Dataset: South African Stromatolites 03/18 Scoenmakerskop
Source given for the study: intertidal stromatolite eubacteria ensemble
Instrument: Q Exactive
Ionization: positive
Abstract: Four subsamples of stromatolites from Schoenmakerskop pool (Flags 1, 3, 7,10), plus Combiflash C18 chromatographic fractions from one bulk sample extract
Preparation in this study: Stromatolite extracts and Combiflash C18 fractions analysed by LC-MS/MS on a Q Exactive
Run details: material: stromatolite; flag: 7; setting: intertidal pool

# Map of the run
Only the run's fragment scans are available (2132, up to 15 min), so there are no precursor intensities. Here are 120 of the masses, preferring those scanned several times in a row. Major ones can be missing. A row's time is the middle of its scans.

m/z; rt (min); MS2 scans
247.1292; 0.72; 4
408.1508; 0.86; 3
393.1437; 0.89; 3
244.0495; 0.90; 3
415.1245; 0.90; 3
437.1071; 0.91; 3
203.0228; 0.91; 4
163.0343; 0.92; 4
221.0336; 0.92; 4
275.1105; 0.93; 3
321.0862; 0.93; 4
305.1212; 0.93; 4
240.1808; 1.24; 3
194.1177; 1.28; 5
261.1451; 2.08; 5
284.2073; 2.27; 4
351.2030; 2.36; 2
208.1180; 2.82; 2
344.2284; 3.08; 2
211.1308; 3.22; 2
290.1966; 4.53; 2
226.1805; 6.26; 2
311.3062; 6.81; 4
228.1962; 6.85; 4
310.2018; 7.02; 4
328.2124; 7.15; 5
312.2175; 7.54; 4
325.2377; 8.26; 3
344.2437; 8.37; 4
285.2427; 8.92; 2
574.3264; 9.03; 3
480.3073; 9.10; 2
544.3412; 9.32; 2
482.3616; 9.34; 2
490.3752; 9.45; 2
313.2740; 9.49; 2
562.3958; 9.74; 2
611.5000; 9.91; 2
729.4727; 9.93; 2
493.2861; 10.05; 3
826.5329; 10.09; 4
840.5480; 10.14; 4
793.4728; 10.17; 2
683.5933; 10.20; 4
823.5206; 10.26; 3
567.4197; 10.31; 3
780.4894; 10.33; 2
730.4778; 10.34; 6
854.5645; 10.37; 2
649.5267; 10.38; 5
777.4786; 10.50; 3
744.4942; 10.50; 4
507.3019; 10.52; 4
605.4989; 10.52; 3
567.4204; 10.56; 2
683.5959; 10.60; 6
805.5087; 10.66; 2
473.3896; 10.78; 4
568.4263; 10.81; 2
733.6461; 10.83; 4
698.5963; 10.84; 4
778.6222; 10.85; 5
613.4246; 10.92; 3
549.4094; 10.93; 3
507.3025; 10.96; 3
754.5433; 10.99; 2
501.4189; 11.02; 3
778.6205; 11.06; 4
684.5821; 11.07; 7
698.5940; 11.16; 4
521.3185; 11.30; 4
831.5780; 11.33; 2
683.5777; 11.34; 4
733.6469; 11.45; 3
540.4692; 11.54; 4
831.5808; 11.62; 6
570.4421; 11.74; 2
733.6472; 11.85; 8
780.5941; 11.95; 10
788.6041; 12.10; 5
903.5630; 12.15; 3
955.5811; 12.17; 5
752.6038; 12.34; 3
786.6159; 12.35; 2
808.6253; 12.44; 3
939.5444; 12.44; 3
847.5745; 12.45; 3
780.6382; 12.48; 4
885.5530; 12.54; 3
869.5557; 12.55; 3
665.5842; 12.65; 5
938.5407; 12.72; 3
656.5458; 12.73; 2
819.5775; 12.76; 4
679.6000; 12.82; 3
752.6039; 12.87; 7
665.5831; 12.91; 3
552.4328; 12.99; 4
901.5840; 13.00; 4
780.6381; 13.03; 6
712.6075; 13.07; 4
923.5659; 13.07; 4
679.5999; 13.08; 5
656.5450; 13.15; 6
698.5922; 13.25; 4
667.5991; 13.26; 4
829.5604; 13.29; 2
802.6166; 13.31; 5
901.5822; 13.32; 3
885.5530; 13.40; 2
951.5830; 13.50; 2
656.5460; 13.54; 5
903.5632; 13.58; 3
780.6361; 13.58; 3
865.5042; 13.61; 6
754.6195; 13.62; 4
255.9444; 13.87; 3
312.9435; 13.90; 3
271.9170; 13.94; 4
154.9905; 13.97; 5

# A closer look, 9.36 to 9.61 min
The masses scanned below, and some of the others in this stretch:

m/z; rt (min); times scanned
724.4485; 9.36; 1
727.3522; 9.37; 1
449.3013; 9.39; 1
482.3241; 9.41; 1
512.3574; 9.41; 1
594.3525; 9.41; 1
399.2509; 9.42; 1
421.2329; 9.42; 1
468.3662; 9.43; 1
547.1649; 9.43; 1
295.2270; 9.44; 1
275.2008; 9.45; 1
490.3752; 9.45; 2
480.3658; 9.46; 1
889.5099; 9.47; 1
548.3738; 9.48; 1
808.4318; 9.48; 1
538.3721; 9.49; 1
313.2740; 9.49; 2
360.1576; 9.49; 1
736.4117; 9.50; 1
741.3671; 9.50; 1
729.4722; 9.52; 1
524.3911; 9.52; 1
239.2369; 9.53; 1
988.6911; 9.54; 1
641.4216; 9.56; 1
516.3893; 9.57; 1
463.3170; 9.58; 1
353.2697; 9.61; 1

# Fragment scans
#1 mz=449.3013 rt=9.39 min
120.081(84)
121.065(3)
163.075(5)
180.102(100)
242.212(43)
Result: C25H41N2O5+; most likely C25H40N2O5 as [M+H]+. No structure assigned. Likely class: Carboxylic acids and derivatives.
Peak formulas, by exact mass: 120.081 = C8H10N+ | 163.075 = C10H11O2+ | 180.102 = C10H14NO2+ | 242.212 = C14H28NO2+

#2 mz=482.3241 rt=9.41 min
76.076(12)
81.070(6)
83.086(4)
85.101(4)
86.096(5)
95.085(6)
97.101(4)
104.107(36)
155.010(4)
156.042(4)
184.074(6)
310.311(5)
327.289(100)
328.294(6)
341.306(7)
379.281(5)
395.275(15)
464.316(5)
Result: Ion formula C23H49NO7P+; adduct and structure open.
Peak formulas, by exact mass: 76.076 = C3H10NO+ | 81.070 = C6H9+ | 83.086 = C6H11+ | 86.096 = C5H12N+ | 95.085 = C7H11+ | 97.101 = C7H13+ | 104.107 = C5H14NO+ | 184.074 = C5H15NO4P+ | 310.311 = C20H40NO+ | 327.289 = C20H39O3+ | 341.306 = C21H41O3+

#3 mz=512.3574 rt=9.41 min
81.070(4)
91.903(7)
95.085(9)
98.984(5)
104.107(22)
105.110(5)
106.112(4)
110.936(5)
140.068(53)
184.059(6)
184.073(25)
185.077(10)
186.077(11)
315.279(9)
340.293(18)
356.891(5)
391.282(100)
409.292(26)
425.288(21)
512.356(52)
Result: Tentative composition C26H51NNaO7+. Another ion of the same compound would help confirm this.
Peak formulas, by exact mass: 81.070 = C6H9+ | 95.085 = C7H11+ | 104.107 = C5H14NO+ | 140.068 = C5H11NNaO2+ | 184.059 = C6H11NNaO4+ | 391.282 = C22H40NaO4+ | 409.292 = C22H42NaO5+ | 425.288 = C22H42NaO6+ (C4H9NO lost) | 512.356 = C26H51NNaO7+ precursor

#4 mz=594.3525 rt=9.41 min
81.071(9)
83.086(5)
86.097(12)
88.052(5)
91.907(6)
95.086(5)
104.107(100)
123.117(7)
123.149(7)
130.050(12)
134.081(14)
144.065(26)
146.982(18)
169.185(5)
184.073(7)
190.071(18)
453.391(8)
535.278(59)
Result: C30H54NNaO7P+; most likely C30H54NO7P as [M+Na]+. No structure assigned. Likely class: Glycerophospholipids.
Peak formulas, by exact mass: 81.071 = C6H9+ | 83.086 = C6H11+ | 86.097 = C5H12N+ | 95.086 = C7H11+ | 104.107 = C5H14NO+ | 123.117 = C9H15+ | 130.050 = C5H8NO3+ | 134.081 = C5H12NO3+ | 144.065 = C6H10NO3+ | 146.982 = C2H5NaO4P+ | 535.278 = C27H45NaO7P+ (C3H9N lost)

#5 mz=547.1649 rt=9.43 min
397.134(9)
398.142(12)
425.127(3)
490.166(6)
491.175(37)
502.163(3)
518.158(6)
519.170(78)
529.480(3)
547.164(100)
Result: Neutral losses: CO to 519.170. Candidate ion formulas, none certain: C28H27N4O6S+, score 0.27. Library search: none.

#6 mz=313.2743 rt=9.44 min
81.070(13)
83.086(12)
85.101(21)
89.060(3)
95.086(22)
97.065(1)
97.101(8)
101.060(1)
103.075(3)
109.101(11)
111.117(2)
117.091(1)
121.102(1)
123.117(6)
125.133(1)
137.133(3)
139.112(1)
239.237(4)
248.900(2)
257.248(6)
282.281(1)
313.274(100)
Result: Ion formula C19H37O3+; adduct and structure open.
Peak formulas, by exact mass: 81.070 = C6H9+ | 83.086 = C6H11+ | 85.101 = C6H13+ | 95.086 = C7H11+ | 97.101 = C7H13+ | 101.060 = C5H9O2+ | 103.075 = C5H11O2+ | 109.101 = C8H13+ | 111.117 = C8H15+ | 117.091 = C6H13O2+ | 121.102 = C9H13+ | 123.117 = C9H15+ | 125.133 = C9H17+ | 137.133 = C10H17+ | 139.112 = C9H15O+ | 239.237 = C16H31O+ (C3H6O2 lost) | 257.248 = C16H33O2+ (C3H4O lost) | 313.274 = C19H37O3+ precursor

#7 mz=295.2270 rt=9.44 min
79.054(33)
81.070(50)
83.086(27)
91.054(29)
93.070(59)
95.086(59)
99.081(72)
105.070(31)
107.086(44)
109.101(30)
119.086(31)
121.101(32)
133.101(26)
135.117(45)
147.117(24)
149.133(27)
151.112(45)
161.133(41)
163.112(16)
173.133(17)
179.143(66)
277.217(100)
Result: C18H31O3+; most likely C18H30O3 as [M+H]+. No structure assigned.
Peak formulas, by exact mass: 79.054 = C6H7+ | 81.070 = C6H9+ | 83.086 = C6H11+ | 91.054 = C7H7+ | 93.070 = C7H9+ | 95.086 = C7H11+ | 99.081 = C6H11O+ | 105.070 = C8H9+ | 107.086 = C8H11+ | 109.101 = C8H13+ | 119.086 = C9H11+ | 121.101 = C9H13+ | 133.101 = C10H13+ | 135.117 = C10H15+ | 147.117 = C11H15+ | 149.133 = C11H17+ | 151.112 = C10H15O+ | 161.133 = C12H17+ | 163.112 = C11H15O+ | 179.143 = C12H19O+ | 277.217 = C18H29O2+ (H2O lost)

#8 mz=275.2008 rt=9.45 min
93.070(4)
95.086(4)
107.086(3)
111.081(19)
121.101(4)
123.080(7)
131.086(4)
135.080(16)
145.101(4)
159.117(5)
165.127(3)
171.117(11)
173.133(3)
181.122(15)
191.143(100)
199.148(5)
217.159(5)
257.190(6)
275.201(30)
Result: Ion formula C18H27O2+; adduct and structure open.
Peak formulas, by exact mass: 111.081 = C7H11O+ | 121.101 = C9H13+ | 123.080 = C8H11O+ | 135.080 = C9H11O+ | 159.117 = C12H15+ | 171.117 = C13H15+ | 181.122 = C11H17O2+ (C7H10 lost) | 191.143 = C13H19O+ (C5H8O lost) | 199.148 = C15H19+ (C3H8O2 lost) | 217.159 = C15H21O+ (C3H6O lost) | 257.190 = C18H25O+ (H2O lost) | 275.201 = C18H27O2+ precursor

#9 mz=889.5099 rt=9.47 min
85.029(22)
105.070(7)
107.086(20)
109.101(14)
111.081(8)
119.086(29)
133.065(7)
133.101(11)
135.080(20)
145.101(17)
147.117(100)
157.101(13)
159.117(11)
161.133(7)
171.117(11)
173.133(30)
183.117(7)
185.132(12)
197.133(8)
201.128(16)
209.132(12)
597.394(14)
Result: C52H73O12+; most likely C52H72O12 as [M+H]+. No structure assigned.
Peak formulas, by exact mass: 85.029 = C4H5O2+ | 105.070 = C8H9+ | 107.086 = C8H11+ | 109.101 = C8H13+ | 111.081 = C7H11O+ | 119.086 = C9H11+ | 133.065 = C9H9O+ | 133.101 = C10H13+ | 135.080 = C9H11O+ | 145.101 = C11H13+ | 147.117 = C11H15+ | 157.101 = C12H13+ | 159.117 = C12H15+ | 161.133 = C12H17+ | 171.117 = C13H15+ | 173.133 = C13H17+ | 183.117 = C14H15+ | 185.132 = C14H17+ | 197.133 = C15H17+ | 201.128 = C14H17O+ | 209.132 = C16H17+ | 597.394 = C40H53O4+
Possible structures for C52H72O12 [M+H]+ (probability): 0.15 astaxanthin dirhamnoside, CC(C=CC=C(C)C=CC1=C(C)C(=O)C(OC2OC(C)C(O)C(O)C2O)CC1(C)C)=CC=CC=C(C)C=CC=C(C)C=CC1=C(C)C(=O)C(OC2OC(C)C(O)C(O)C2O)CC1(C)C | 0.85 not listed

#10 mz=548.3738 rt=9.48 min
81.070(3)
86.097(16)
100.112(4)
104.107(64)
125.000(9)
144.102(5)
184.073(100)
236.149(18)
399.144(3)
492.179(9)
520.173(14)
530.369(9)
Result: Level 3: LPC 20:2 | C28H54NO7P | [M+H]+.
Peak formulas, by exact mass: 86.097 = C5H12N+ | 104.107 = C5H14NO+ | 125.000 = C2H6O4P+ | 144.102 = C7H14NO2+ | 184.073 = C5H15NO4P+

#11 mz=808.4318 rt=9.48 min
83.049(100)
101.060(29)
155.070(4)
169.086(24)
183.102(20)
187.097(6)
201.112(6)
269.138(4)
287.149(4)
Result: C38H66NO17+; most likely C38H62O17 as [M+NH4]+. No structure assigned.
Peak formulas, by exact mass: 83.049 = C5H7O+ | 101.060 = C5H9O2+ | 169.086 = C9H13O3+ | 183.102 = C10H15O3+ | 187.097 = C9H15O4+ | 201.112 = C10H17O4+

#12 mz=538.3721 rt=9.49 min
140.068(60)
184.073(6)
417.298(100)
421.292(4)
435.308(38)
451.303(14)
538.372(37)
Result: Tentative composition C28H53NNaO7+. Another ion of the same compound would help confirm this.
Peak formulas, by exact mass: 140.068 = C5H11NNaO2+ | 417.298 = C24H42NaO4+ | 421.292 = C23H42NaO5+ | 435.308 = C24H44NaO5+ | 451.303 = C24H44NaO6+ (C4H9NO lost) | 538.372 = C28H53NNaO7+ precursor

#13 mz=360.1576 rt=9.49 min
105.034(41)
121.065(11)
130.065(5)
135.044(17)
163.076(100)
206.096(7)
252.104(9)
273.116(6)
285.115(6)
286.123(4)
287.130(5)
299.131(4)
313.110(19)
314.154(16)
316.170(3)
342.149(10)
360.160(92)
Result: Tentative composition C23H22NO3+.
Peak formulas, by exact mass: 105.034 = C7H5O+ | 121.065 = C8H9O+ | 130.065 = C9H8N+ | 135.044 = C8H7O2+ | 163.076 = C10H11O2+ | 206.096 = C15H12N+ | 286.123 = C20H16NO+ (C3H6O2 lost) | 313.110 = C21H15NO2+• | 314.154 = C22H20NO+ (CH2O2 lost) | 342.149 = C23H20NO2+ (H2O lost) | 360.160 = C23H22NO3+ precursor

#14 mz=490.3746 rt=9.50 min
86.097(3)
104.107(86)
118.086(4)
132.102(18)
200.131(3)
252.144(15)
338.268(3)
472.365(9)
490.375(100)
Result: Likely LDGCC 16:0, CCCCCCCCCCCCCCCC(=O)OCC(O)COC(OCC[N+](C)(C)C)C(=O)[O-] or a close isomer (C26H51NO7, [M+H]+).
Peak formulas, by exact mass: 104.107 = C5H14NO+ | 118.086 = C5H12NO2+ | 132.102 = C6H14NO2+ | 252.144 = C10H22NO6+ | 472.365 = C26H50NO6+ (H2O lost) | 490.375 = C26H52NO7+ precursor
Possible structures for C26H51NO7 [M+H]+ (probability): 0.22 LDGCC 16:0, CCCCCCCCCCCCCCCC(=O)OCC(O)COC(OCC[N+](C)(C)C)C(=O)[O-] | 0.78 not listed

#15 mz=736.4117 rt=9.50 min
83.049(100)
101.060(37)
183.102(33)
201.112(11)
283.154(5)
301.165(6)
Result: Tentative composition C35H62NO15+.
Peak formulas, by exact mass: 83.049 = C5H7O+ | 101.060 = C5H9O2+ | 183.102 = C10H15O3+ | 201.112 = C10H17O4+ | 283.154 = C15H23O5+ | 301.165 = C15H25O6+

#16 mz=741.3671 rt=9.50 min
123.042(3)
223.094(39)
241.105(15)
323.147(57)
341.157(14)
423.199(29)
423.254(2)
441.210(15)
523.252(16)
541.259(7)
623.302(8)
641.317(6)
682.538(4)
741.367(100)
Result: C35H58NaO15+; most likely C35H58O15 as [M+Na]+. No structure assigned.
Peak formulas, by exact mass: 123.042 = C5H8NaO2+ | 223.094 = C10H16NaO4+ | 241.105 = C10H18NaO5+ | 323.147 = C15H24NaO6+ | 341.157 = C15H26NaO7+ | 423.199 = C20H32NaO8+ | 441.210 = C20H34NaO9+ | 623.302 = C30H48NaO12+ | 741.367 = C35H58NaO15+ precursor

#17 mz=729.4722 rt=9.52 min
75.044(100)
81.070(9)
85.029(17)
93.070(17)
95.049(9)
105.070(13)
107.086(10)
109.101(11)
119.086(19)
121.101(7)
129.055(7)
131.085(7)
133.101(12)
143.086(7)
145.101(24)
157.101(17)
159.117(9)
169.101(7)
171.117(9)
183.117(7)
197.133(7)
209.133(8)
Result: Tentative composition C46H65O7+.
Peak formulas, by exact mass: 75.044 = C3H7O2+ | 81.070 = C6H9+ | 85.029 = C4H5O2+ | 93.070 = C7H9+ | 95.049 = C6H7O+ | 105.070 = C8H9+ | 107.086 = C8H11+ | 109.101 = C8H13+ | 119.086 = C9H11+ | 121.101 = C9H13+ | 129.055 = C6H9O3+ | 131.085 = C10H11+ | 133.101 = C10H13+ | 143.086 = C11H11+ | 145.101 = C11H13+ | 157.101 = C12H13+ | 159.117 = C12H15+ | 169.101 = C13H13+ | 171.117 = C13H15+ | 183.117 = C14H15+ | 197.133 = C15H17+ | 209.133 = C16H17+

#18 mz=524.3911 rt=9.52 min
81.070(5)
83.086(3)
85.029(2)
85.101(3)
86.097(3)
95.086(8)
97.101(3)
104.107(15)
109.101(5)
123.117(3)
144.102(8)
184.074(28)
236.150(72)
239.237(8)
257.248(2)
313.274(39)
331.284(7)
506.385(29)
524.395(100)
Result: By mass alone: 144.102 C7H14NO2+, 109.101 C8H13+, 104.107 C5H14NO+, 95.086 C7H11+, 81.070 C6H9+. Possible markers: 104.107 (choline). Formula: undetermined. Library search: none.

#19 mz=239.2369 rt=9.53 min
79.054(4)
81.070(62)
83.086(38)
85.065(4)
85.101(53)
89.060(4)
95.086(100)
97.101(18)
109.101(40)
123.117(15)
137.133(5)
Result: Ion formula C16H31O+; adduct and structure open. Likely class: Fatty Acyls.
Peak formulas, by exact mass: 79.054 = C6H7+ | 81.070 = C6H9+ | 83.086 = C6H11+ | 85.101 = C6H13+ | 95.086 = C7H11+ | 97.101 = C7H13+ | 109.101 = C8H13+ | 123.117 = C9H15+ | 137.133 = C10H17+

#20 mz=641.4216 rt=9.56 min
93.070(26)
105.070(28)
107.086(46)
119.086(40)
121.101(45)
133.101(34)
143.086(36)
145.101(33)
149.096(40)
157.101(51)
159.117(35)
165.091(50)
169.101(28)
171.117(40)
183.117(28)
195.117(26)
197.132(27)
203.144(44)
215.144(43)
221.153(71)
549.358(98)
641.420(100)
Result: Ion formula C42H57O5+; adduct and structure open.
Peak formulas, by exact mass: 93.070 = C7H9+ | 105.070 = C8H9+ | 107.086 = C8H11+ | 119.086 = C9H11+ | 121.101 = C9H13+ | 133.101 = C10H13+ | 143.086 = C11H11+ | 145.101 = C11H13+ | 149.096 = C10H13O+ | 157.101 = C12H13+ | 159.117 = C12H15+ | 165.091 = C10H13O2+ | 169.101 = C13H13+ | 171.117 = C13H15+ | 183.117 = C14H15+ | 195.117 = C15H15+ | 197.132 = C15H17+ | 203.144 = C14H19O+ | 215.144 = C15H19O+ | 221.153 = C14H21O2+ | 549.358 = C35H49O5+ (C7H8 lost) | 641.420 = C42H57O5+ precursor
Possible structures for C42H58O6 [M+H-H2O]+ (probability): 0.23 Fucoxanthin, CC(=O)OC1CC(C)(C)C(=C=CC(C)=CC=CC(C)=CC=CC=C(C)C=CC=C(C)C(=O)CC23OC2(C)CC(O)CC3(C)C)C(C)(O)C1 | 0.77 not listed

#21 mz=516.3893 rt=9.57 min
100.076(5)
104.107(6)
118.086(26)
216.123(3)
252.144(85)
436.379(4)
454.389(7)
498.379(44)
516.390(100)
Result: [M+H]+ of C28H53NO7; a weak lead is LDGCC 18:1, CCCCCCCCC=CCCCCCCCC(=O)OCC(O)COC(OCC[N+](C)(C)C)C(=O)[O-] or something close to it.
Peak formulas, by exact mass: 100.076 = C5H10NO+ | 104.107 = C5H14NO+ | 118.086 = C5H12NO2+ | 252.144 = C10H22NO6+ | 436.379 = C27H50NO3+ (CH4O4 lost) | 454.389 = C27H52NO4+ (CH2O3 lost) | 498.379 = C28H52NO6+ (H2O lost) | 516.390 = C28H54NO7+ precursor
Possible structures for C28H53NO7 [M+H]+ (probability): 0.14 LDGCC 18:1, CCCCCCCCC=CCCCCCCCC(=O)OCC(O)COC(OCC[N+](C)(C)C)C(=O)[O-] | 0.86 not listed

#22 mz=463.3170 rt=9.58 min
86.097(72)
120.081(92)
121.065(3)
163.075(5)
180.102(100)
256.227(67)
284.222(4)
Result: C26H43N2O5+; most likely C26H42N2O5 as [M+H]+. No structure assigned.
Peak formulas, by exact mass: 86.097 = C5H12N+ | 120.081 = C8H10N+ | 163.075 = C10H11O2+ | 180.102 = C10H14NO2+ | 256.227 = C15H30NO2+
Possible structures for C26H42N2O5 [M+H]+ (probability): 0.07 CCCCCCCCC(O)C(=O)NC(CC(C)C)C(=O)NC(Cc1ccccc1)C(=O)OC (in silico) | 0.05 CCCCCCCC(O)CC(=O)NC(CC(C)C)C(=O)NC(Cc1ccccc1)C(=O)OC (in silico) | 0.88 not listed

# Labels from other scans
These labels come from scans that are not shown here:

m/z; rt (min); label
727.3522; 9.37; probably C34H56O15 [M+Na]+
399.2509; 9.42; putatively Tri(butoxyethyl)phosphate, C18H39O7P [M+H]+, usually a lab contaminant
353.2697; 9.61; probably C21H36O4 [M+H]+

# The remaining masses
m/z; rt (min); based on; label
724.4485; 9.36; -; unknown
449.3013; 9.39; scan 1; probably C25H40N2O5 [M+H]+
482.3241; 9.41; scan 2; C23H49NO7P+
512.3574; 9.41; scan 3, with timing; probably [M+Na]+ of the molecule that gives 490.3752 (likely LDGCC 16:0 or an isomer)
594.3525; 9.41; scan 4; probably C30H54NO7P [M+Na]+
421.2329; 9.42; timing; probably [M+Na]+ of the molecule that gives 399.2509 (putatively Tri(butoxyethyl)phosphate), usually a lab contaminant
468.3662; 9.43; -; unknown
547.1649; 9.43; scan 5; unknown
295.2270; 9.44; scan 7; probably C18H30O3 [M+H]+
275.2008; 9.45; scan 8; C18H27O2+
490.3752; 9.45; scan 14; likely LDGCC 16:0 or an isomer, C26H51NO7 [M+H]+
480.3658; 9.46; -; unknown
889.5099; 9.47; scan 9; probably C52H72O12 [M+H]+
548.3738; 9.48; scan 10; LPC 20:2, C28H54NO7P [M+H]+
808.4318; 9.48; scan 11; probably C38H62O17 [M+NH4]+
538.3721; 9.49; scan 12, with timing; probably [M+Na]+ of the molecule that gives 516.3893 (tentatively LDGCC 18:1 or an isomer)
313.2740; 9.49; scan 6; C19H37O3+
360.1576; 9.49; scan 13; tentatively C23H22NO3+
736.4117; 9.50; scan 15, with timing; probably [M+NH4]+ of the molecule that gives 741.3671 (C35H58O15)
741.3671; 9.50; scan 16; probably C35H58O15 [M+Na]+
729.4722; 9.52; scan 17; tentatively C46H65O7+
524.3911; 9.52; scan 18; unknown
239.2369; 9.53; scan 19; C16H31O+
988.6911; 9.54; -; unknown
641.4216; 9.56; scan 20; C42H57O5+
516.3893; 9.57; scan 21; tentatively LDGCC 18:1 or an isomer, C28H53NO7 [M+H]+
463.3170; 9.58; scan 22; probably C26H42N2O5 [M+H]+

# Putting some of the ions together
- At 9.42 min, 2 masses probably come from one molecule, putatively Tri(butoxyethyl)phosphate (C18H39O7P), usually a lab contaminant: 399.2509 [M+H]+ and 421.2329 [M+Na]+.
- At 9.45 min, 2 masses probably come from one molecule, likely LDGCC 16:0 or an isomer (C26H51NO7): 490.3752 [M+H]+ and 512.3574 [M+Na]+.
- At 9.50 min, 2 masses probably come from one molecule, C35H58O15: 741.3671 [M+Na]+ and 736.4117 [M+NH4]+.
- At 9.57 min, 2 masses probably come from one molecule, tentatively LDGCC 18:1 or an isomer (C28H53NO7): 516.3893 [M+H]+ and 538.3721 [M+Na]+.